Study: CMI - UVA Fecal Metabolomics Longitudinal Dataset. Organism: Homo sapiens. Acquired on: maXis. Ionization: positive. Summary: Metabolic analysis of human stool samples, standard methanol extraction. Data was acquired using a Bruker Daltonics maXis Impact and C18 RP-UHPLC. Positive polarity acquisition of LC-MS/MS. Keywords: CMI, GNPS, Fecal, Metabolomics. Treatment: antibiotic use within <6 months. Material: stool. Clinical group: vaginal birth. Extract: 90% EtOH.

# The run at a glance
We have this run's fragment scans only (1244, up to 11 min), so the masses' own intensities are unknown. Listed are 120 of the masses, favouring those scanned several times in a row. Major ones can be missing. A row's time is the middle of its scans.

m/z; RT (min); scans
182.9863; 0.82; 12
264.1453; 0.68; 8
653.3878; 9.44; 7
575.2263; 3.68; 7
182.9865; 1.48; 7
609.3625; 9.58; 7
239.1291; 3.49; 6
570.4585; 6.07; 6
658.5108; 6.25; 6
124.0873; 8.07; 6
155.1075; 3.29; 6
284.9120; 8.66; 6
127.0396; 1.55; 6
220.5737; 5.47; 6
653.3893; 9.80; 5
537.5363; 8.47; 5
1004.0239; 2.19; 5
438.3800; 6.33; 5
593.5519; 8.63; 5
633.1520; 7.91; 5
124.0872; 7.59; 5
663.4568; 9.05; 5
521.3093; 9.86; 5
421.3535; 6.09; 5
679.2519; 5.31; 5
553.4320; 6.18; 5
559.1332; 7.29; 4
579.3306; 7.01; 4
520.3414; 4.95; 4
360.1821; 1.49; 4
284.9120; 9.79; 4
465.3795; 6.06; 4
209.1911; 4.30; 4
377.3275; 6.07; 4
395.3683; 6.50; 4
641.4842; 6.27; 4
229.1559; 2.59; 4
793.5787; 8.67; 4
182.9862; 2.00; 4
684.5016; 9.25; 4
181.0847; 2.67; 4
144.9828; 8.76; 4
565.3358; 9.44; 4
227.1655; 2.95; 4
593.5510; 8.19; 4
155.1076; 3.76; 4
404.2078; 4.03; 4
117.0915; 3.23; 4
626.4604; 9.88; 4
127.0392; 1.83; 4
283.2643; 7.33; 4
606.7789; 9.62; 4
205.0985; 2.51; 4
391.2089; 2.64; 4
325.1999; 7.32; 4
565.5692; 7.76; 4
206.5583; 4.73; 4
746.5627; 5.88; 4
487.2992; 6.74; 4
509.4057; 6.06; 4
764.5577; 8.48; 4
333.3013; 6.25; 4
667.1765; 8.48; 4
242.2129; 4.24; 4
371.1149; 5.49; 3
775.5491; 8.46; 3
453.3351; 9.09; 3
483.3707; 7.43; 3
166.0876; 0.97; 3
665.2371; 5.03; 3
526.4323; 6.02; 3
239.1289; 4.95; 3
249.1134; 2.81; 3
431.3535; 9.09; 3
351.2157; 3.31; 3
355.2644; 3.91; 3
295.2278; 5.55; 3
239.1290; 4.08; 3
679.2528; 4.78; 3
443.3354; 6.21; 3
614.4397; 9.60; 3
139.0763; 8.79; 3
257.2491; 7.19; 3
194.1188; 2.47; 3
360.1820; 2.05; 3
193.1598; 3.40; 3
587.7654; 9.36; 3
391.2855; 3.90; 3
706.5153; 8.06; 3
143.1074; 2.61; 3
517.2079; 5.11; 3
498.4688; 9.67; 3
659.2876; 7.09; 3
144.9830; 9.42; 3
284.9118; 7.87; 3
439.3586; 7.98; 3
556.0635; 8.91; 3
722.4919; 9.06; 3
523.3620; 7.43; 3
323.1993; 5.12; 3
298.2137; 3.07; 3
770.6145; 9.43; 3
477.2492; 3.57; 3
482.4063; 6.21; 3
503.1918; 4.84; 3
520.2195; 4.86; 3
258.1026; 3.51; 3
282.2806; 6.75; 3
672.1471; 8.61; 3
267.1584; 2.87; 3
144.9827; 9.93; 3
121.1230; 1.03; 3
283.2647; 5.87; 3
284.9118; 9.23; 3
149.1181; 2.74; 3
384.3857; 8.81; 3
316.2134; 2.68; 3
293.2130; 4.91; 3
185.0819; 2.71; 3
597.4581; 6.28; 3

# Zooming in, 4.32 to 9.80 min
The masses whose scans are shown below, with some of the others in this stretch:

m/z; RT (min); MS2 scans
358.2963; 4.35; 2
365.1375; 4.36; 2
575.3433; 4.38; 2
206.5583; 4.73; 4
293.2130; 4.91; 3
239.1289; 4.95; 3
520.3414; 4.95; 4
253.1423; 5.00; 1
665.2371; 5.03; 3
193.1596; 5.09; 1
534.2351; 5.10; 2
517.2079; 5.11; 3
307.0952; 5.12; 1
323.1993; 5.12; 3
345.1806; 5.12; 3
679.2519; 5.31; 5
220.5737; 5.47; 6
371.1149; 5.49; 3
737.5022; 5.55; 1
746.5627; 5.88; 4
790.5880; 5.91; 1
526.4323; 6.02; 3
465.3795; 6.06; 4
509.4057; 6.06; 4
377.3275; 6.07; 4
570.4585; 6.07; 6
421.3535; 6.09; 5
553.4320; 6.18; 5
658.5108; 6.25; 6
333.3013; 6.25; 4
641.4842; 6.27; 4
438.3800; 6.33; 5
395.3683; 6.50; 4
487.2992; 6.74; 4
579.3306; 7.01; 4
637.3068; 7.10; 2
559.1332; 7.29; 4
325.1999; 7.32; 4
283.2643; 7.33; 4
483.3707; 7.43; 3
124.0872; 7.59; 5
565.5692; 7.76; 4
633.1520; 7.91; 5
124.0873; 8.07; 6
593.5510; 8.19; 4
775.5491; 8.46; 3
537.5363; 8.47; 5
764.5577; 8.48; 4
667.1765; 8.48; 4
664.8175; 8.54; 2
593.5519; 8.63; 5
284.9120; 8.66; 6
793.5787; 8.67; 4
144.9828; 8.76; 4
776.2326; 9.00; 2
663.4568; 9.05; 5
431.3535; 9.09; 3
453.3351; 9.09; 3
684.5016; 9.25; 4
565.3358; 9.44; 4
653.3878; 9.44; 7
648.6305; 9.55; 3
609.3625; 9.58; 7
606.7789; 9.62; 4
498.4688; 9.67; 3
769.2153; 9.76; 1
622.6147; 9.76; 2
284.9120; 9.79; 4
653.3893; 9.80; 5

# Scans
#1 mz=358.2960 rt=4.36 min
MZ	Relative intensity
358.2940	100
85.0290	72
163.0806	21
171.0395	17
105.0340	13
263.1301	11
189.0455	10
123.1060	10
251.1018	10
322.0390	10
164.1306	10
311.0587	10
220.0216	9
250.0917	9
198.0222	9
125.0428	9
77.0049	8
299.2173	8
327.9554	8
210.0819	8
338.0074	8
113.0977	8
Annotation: The ion is C20H40NO4+. This scan alone may not settle the call.

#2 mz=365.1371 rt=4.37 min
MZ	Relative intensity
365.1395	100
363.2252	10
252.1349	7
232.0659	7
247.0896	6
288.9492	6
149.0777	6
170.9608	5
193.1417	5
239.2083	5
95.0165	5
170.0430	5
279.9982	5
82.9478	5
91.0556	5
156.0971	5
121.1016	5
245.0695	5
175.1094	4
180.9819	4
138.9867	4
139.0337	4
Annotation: Tentative composition C20H22NaO5+. This scan alone may not settle the call.

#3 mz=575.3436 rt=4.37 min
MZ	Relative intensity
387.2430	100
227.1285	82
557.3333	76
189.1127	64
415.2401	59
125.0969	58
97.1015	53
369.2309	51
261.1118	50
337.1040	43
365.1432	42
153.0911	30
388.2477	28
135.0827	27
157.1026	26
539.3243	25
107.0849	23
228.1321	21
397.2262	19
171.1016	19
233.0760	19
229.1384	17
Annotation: Tentative composition C29H51O11+. This scan alone may not settle the call. (p = 0.70).
Fragment ions: m/z 97.1015 C7H13+ | m/z 125.0969 C8H13O+ | m/z 153.0911 C9H13O2+ | m/z 157.1026 C12H13+ | m/z 171.1016 C9H15O3+ | m/z 189.1127 C9H17O4+ | m/z 227.1285 C12H19O4+ | m/z 261.1118 C15H17O4+ | m/z 369.2309 C20H33O6+ | m/z 397.2262 C21H33O7+ | m/z 539.3243 C29H47O9+ | m/z 557.3333 C29H49O10+

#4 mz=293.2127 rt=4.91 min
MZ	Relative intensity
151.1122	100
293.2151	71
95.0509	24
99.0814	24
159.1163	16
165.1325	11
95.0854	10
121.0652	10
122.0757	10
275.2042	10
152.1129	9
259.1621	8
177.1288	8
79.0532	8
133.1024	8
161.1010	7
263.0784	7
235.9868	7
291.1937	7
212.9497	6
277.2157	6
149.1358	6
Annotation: Candidate ion formulas, none certain: C18H29O3+, score 0.72. Assuming C18H29O3+: fragments: 177.1288 C12H17O+, 151.1122 C10H15O+, 133.1024 C10H13+, 121.0652 C8H9O+, 99.0814 C6H11O+, 95.0854 C7H11+.

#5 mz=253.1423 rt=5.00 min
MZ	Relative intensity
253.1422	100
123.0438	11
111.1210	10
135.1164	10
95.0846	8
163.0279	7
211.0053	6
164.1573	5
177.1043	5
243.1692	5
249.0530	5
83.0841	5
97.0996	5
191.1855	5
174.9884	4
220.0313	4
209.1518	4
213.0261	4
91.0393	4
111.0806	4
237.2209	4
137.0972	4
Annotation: Tentative composition C12H22NaO4+. This scan alone may not settle the call.

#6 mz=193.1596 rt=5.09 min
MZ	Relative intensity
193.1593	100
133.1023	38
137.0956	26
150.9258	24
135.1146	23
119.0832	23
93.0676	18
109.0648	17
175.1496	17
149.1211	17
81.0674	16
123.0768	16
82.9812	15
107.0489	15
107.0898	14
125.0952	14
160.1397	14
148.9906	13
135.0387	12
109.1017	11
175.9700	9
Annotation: C13H21O+; most likely C13H20O as [M+H]+. No structure assigned.

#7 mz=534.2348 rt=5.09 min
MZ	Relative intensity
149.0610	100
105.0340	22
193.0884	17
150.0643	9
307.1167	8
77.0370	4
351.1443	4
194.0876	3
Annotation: C27H36NO10+; most likely C27H32O10 as [M+NH4]+. No structure assigned. (p = 0.90).
Fragment ions: m/z 105.0340 C7H5O+ | m/z 149.0610 C9H9O2+ | m/z 193.0884 C14H11N+•
Chance of each structure for C27H32O10 [M+NH4]+: O=C(CCCC(=O)OCCOCCOC(=O)c1ccccc1)OCCOCCOC(=O)c1ccccc1 (in silico): 17% | CC(CC(=O)OCCOCCOC(=O)c1ccccc1)C(=O)OCCOCCOC(=O)c1ccccc1 (in silico): 3% | not listed: 80%

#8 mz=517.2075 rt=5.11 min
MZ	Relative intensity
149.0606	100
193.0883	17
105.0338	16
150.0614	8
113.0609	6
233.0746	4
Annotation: Appears at about the same time as scan 7, and the two masses fit one molecule, C27H32O10, as [M+NH4]+ there and [M+H]+ here. The ion is then C27H33O10+.
Fragment ions: m/z 105.0338 C7H5O+ | m/z 113.0609 C6H9O2+ | m/z 149.0606 C9H9O2+
Chance of each structure for C27H32O10 [M+H]+: O=C(CCCC(=O)OCCOCCOC(=O)c1ccccc1)OCCOCCOC(=O)c1ccccc1 (in silico): 15% | CC(C)(C(=O)OCCOCCOC(=O)c1ccccc1)C(=O)OCCOCCOC(=O)c1ccccc1 (in silico): 3% | not listed: 82%

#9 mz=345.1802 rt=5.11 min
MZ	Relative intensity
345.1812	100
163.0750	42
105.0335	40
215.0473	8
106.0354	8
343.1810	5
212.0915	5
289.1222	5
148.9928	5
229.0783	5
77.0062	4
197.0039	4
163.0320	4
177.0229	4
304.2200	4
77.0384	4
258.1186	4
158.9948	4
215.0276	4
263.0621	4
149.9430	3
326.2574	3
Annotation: Tentatively butyl 3-dibutoxyphosphorylpropanoate, CCCCOC(=O)CCP(=O)(OCCCC)OCCCC (C15H31O5P, [M+Na]+). Another ion of the same compound would help confirm this. (p = 0.68).
Fragment ions: m/z 77.0384 C6H5+ | m/z 105.0335 C7H5O+ | m/z 163.0750 C10H11O2+ | m/z 345.1812 precursor

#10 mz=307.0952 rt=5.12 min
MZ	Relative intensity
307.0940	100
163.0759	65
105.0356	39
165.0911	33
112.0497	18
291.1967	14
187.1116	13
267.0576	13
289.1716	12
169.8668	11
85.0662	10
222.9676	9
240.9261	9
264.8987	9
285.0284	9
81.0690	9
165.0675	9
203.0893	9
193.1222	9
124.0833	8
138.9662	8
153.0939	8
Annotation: Tentative composition C17H16NaO4+.

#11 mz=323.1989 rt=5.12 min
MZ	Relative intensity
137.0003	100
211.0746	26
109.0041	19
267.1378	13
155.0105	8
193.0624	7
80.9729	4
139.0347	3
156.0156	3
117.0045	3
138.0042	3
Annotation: Comes out with scan 9, and together they fit one molecule, C15H31O5P, as [M+Na]+ there and [M+H]+ here. [M+H]+ of C15H31O5P, probably butyl 3-dibutoxyphosphorylpropanoate, CCCCOC(=O)CCP(=O)(OCCCC)OCCCC. (p = 0.70).
Fragment ions: m/z 80.9729 H2O3P+ | m/z 137.0003 C3H6O4P+ | m/z 155.0105 C3H8O5P+ | m/z 193.0624 C7H14O4P+ | m/z 211.0746 C7H16O5P+ | m/z 267.1378 C11H24O5P+
Chance of each structure for C15H31O5P [M+H]+: butyl 3-dibutoxyphosphorylpropanoate, CCCCOC(=O)CCP(=O)(OCCCC)OCCCC: 70% | not listed: 30%

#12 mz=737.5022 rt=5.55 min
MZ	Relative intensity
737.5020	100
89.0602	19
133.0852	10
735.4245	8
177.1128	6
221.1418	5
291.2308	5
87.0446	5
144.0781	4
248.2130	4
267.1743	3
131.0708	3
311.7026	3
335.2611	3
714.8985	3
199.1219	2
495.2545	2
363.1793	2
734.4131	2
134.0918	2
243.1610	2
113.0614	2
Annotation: Tentative composition C36H74NaO13+. (p = 0.58).
Fragment ions: m/z 87.0446 C4H7O2+ | m/z 89.0602 C4H9O2+ | m/z 131.0708 C6H11O3+ | m/z 177.1128 C8H17O4+ | m/z 243.1610 C13H23O4+ | m/z 335.2611 C21H35O3+ | m/z 737.5020 precursor
Chance of each structure for C36H74O13 [M+Na]+: CCCCCCCCCCCCOCCOCCOCCOCCOCCOCCOCCOCCOCCOCCOCCOCCO: 43% | not listed: 57%

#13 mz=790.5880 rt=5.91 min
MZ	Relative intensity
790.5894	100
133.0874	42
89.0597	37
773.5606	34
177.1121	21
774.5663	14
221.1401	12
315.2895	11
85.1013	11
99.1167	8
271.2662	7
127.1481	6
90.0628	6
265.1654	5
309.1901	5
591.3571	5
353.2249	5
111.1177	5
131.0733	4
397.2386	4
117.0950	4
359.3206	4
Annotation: C39H84NO14+; most likely C39H80O14 as [M+NH4]+. No structure assigned. (p = 0.87).
Fragment ions: m/z 85.1013 C6H13+ | m/z 89.0597 C4H9O2+ | m/z 99.1167 C7H15+ | m/z 111.1177 C8H15+ | m/z 127.1481 C9H19+ | m/z 133.0874 C6H13O3+ | m/z 177.1121 C8H17O4+ | m/z 221.1401 C10H21O5+ | m/z 265.1654 C12H25O6+ | m/z 309.1901 C14H29O7+ | m/z 315.2895 C19H39O3+ | m/z 397.2386 C25H33O4+ | m/z 773.5606 C39H81O14+ | m/z 790.5894 precursor
Chance of each structure for C39H80O14 [M+NH4]+: CCCCCCCCCCCCCOCCOCCOCCOCCOCCOCCOCCOCCOCCOCCOCCOCCOCCO: 37% | CC(C)CCCCCCCCCCOCCOCCOCCOCCOCCOCCOCCOCCOCCOCCOCCOCCOCCO: 6% | not listed: 57%

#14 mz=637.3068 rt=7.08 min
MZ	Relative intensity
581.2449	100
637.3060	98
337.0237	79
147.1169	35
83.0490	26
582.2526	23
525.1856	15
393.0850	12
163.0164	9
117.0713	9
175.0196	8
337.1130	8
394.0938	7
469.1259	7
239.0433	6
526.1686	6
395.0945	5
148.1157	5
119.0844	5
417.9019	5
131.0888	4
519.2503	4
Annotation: Tentative composition C33H51O8P2+. (p = 0.70).
Fragment ions: m/z 83.0490 C5H7O+ | m/z 117.0713 C9H9+ | m/z 147.1169 C11H15+ | m/z 163.0164 C5H8O4P+ | m/z 337.1130 C17H23O3P2+ | m/z 525.1856 C25H35O8P2+ | m/z 581.2449 C29H43O8P2+ | m/z 582.2526 C29H44O8P2+• | m/z 637.3060 precursor

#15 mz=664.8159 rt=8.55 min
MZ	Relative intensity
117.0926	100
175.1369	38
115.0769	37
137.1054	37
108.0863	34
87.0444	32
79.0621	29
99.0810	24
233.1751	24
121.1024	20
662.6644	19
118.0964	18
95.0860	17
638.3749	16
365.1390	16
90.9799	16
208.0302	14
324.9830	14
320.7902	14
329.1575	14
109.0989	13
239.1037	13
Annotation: By mass alone: 121.1024 C9H13+, 117.0926 C6H13O2+, 115.0769 C6H11O2+, 95.0860 C7H11+, 87.0444 C4H7O2+.

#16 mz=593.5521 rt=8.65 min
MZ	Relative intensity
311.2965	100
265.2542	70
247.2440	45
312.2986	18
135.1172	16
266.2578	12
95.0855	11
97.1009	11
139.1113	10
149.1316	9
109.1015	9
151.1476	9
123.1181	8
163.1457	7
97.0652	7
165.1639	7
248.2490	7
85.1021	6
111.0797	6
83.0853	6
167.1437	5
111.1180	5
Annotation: The ion is C38H73O4+. (p = 0.99).
Fragment ions: m/z 83.0853 C6H11+ | m/z 85.1021 C6H13+ | m/z 95.0855 C7H11+ | m/z 97.0652 C6H9O+ | m/z 97.1009 C7H13+ | m/z 109.1015 C8H13+ | m/z 111.1180 C8H15+ | m/z 123.1181 C9H15+ | m/z 135.1172 C10H15+ | m/z 139.1113 C9H15O+ | m/z 165.1639 C12H21+ | m/z 167.1437 C11H19O+ | m/z 247.2440 C18H31+ | m/z 265.2542 C18H33O+ | m/z 311.2965 C20H39O2+

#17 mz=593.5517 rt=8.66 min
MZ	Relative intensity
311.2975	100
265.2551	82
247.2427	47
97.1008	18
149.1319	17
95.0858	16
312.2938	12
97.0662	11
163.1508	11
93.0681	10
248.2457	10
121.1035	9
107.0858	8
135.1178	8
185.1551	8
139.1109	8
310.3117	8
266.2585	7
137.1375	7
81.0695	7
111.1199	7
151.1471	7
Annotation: The ion is C38H73O4+. (p = 0.99).
Fragment ions: m/z 81.0695 C6H9+ | m/z 95.0858 C7H11+ | m/z 97.0662 C6H9O+ | m/z 97.1008 C7H13+ | m/z 107.0858 C8H11+ | m/z 135.1178 C10H15+ | m/z 185.1551 C11H21O2+ | m/z 247.2427 C18H31+ | m/z 265.2551 C18H33O+ | m/z 311.2975 C20H39O2+

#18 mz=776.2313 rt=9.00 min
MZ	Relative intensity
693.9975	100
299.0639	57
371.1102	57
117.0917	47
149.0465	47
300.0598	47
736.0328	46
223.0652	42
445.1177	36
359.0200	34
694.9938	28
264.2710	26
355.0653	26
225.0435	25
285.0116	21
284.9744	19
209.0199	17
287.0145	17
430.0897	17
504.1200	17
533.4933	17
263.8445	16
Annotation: Likely siloxane background ion. This scan alone may not settle the call. (p = 0.93)

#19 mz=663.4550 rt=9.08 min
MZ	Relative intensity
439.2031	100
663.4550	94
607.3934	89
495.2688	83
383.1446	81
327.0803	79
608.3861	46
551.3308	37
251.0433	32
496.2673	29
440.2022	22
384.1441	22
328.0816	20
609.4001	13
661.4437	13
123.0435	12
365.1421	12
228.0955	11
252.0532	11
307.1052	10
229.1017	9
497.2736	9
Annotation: C42H63O4P, [M+H]+: Tris(2,4-di-tert-butylphenyl)phosphate or an isomer (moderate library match). CC(C)(C)c1ccc(OP(=O)(Oc2ccc(C(C)(C)C)cc2C(C)(C)C)Oc2ccc(C(C)(C)C)cc2C(C)(C)C)c(C(C)(C)C)c1.
Fragment ions: m/z 383.1446 C22H24O4P+ | m/z 439.2031 C26H32O4P+ | m/z 495.2688 C30H40O4P+ | m/z 551.3308 C34H48O4P+ | m/z 607.3934 C38H56O4P+ | m/z 663.4550 precursor

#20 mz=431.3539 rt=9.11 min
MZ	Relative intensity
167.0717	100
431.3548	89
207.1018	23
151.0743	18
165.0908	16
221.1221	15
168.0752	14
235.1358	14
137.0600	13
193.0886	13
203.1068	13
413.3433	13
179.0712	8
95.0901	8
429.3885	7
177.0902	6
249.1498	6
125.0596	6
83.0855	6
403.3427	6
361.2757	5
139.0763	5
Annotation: The ion is C28H47O3+. (p = 0.93).
Fragment ions: m/z 83.0855 C6H11+ | m/z 125.0596 C7H9O2+ | m/z 137.0600 C8H9O2+ | m/z 139.0763 C8H11O2+ | m/z 165.0908 C10H13O2+ | m/z 167.0717 C9H11O3+ | m/z 179.0712 C10H11O3+ | m/z 203.1068 C13H15O2+ | m/z 207.1018 C12H15O3+ | m/z 249.1498 C15H21O3+ | m/z 361.2757 C23H37O3+ | m/z 413.3433 C28H45O2+ | m/z 431.3548 precursor
Chance of each structure for C28H46O3 [M+H]+: CC(=CCC1=C(O)C(C)=C(C)C(=O)C1=O)CCCC(C)CCCC(C)CCCC(C)C: 12% | CC1=C(C)C2=C(CCC(C)(CCCC(C)CCCC(C)CCCC(C)C)O2)C(=O)C1=O: 3% | Cc1c(O)cc2c(c1C)OC(C)(CCCC(C)CCCC(C)CCCC(C)C)CC2=O: 3% | not listed: 82%

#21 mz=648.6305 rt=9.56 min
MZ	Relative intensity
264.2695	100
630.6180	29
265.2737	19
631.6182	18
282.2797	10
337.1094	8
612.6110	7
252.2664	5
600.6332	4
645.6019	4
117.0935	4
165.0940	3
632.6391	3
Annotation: Lipid: Cer 18:1;O2/24:1 (C42H81NO3, [M+H]+).
Fragment ions: m/z 264.2695 C18H34N+ | m/z 282.2797 C18H36NO+ | m/z 612.6110 C42H78NO+ | m/z 630.6180 C42H80NO2+

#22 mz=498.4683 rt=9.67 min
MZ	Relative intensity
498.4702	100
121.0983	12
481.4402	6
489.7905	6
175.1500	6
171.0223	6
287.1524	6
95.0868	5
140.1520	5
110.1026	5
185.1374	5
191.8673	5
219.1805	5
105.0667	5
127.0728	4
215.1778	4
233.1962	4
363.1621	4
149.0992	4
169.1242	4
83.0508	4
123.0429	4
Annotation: Tentative composition C34H60NO+.

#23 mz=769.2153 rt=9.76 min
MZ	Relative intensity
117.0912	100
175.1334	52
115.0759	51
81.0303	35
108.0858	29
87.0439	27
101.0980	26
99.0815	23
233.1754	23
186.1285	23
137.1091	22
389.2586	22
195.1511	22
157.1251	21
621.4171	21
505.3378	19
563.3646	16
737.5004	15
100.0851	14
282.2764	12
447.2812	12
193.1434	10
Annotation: By mass alone: 99.0815 C6H11O+, 87.0439 C4H7O2+.

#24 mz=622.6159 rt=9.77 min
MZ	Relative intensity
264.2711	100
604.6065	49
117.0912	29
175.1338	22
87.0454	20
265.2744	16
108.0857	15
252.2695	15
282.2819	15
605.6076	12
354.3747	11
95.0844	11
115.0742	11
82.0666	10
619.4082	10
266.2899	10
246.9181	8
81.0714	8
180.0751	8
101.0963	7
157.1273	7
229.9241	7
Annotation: Fragments are those of a ceramide. Mass fits Cer 18:1;O2/22:0, C40H79NO3, as [M+H]+. Double-bond positions are not determined.
Fragment ions: m/z 87.0454 C4H7O2+ | m/z 101.0963 C6H13O+ | m/z 117.0912 C6H13O2+ | m/z 175.1338 C9H19O3+ | m/z 252.2695 C17H34N+ | m/z 264.2711 C18H34N+ | m/z 282.2819 C18H36NO+ | m/z 354.3747 C23H48NO+ | m/z 604.6065 C40H78NO2+

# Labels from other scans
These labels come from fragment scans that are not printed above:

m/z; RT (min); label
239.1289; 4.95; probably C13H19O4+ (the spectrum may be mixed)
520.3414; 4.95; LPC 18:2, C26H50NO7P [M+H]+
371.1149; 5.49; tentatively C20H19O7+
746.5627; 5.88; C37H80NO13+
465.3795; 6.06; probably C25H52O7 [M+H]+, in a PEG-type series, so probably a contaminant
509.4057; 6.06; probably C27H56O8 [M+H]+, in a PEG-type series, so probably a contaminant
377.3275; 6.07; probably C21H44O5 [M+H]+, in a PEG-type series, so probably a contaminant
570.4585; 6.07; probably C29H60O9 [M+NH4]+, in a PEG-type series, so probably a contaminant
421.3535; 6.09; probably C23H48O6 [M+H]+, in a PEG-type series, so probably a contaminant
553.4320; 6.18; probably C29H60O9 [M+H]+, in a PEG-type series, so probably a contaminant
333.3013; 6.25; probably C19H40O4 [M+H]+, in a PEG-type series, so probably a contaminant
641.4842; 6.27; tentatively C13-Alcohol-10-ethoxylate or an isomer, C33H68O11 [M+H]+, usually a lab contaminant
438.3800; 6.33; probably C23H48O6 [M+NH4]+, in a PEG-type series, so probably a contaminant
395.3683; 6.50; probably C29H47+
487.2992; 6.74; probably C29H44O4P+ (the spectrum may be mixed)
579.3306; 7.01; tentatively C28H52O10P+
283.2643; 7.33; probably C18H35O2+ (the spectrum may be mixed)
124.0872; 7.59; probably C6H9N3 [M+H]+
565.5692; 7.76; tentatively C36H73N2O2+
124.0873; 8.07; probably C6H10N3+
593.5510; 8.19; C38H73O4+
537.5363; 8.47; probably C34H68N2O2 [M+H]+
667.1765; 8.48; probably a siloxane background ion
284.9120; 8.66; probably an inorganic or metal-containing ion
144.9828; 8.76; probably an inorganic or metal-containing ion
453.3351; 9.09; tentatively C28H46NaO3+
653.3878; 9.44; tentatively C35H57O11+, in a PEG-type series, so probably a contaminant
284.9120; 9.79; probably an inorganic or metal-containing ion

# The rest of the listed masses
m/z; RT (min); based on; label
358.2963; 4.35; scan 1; probably C20H40NO4+
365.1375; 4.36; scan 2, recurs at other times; tentatively C20H22NaO5+ (perhaps background, or a peak's tail)
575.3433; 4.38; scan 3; tentatively C29H51O11+
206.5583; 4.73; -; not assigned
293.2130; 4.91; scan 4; not assigned
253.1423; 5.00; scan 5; tentatively C12H22NaO4+
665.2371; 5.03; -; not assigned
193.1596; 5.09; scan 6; probably C13H20O [M+H]+
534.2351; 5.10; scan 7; probably C27H32O10 [M+NH4]+
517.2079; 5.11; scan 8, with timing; probably [M+H]+ of the molecule that gives 534.2351 (C27H32O10)
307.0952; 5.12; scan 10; tentatively C17H16NaO4+
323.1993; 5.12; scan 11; likely butyl 3-dibutoxyphosphorylpropanoate, C15H31O5P [M+H]+, usually a lab contaminant
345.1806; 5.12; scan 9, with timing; probably [M+Na]+ of the molecule that gives 323.1993 (likely butyl 3-dibutoxyphosphorylpropanoate), usually a lab contaminant
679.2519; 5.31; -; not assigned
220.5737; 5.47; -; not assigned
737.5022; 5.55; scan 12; tentatively C36H74NaO13+
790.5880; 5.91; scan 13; probably C39H80O14 [M+NH4]+
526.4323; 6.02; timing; probably [M+NH4]+ of the molecule that gives 509.4057 (C27H56O8), in a PEG-type series, so probably a contaminant
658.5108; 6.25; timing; probably [M+NH4]+ of the molecule that gives 641.4842 (tentatively C13-Alcohol-10-ethoxylate or an isomer), usually a lab contaminant
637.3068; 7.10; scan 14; tentatively C33H51O8P2+
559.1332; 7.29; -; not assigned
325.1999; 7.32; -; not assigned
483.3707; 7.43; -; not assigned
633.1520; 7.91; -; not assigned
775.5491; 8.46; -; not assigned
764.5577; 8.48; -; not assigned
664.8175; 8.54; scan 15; not assigned
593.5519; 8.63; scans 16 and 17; C38H73O4+
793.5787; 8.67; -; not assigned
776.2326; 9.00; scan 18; probably a siloxane background ion
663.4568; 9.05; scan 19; tentatively Tris(2,4-di-tert-butylphenyl)phosphate or an isomer, C42H63O4P [M+H]+, usually a lab contaminant
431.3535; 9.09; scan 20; C28H47O3+
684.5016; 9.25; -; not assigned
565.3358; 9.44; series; probably a PEG-type polymer or detergent, in a series 44.026 Da apart in neutral mass
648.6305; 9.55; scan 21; Cer 18:1;O2/24:1, C42H81NO3 [M+H]+
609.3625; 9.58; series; probably a PEG-type polymer or detergent, in a series 44.026 Da apart in neutral mass
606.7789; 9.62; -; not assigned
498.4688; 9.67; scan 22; tentatively C34H60NO+
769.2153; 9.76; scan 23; not assigned
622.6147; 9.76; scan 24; Cer 18:1;O2/22:0, C40H79NO3 [M+H]+
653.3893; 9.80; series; probably a PEG-type polymer or detergent, in a series 44.026 Da apart in neutral mass

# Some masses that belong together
- At 5.10 min, 2 masses probably come from one molecule, C27H32O10: 534.2351 [M+NH4]+ and 517.2079 [M+H]+.
- At 5.12 min, 2 masses probably come from one molecule, likely butyl 3-dibutoxyphosphorylpropanoate (C15H31O5P), usually a lab contaminant: 323.1993 [M+H]+ and 345.1806 [M+Na]+.
- At 6.06 min, 2 masses probably come from one molecule, C27H56O8, in a PEG-type series, so probably a contaminant: 509.4057 [M+H]+ and 526.4323 [M+NH4]+.
- At 6.27 min, 2 masses probably come from one molecule, tentatively C13-Alcohol-10-ethoxylate or an isomer (C33H68O11), usually a lab contaminant: 641.4842 [M+H]+ and 658.5108 [M+NH4]+.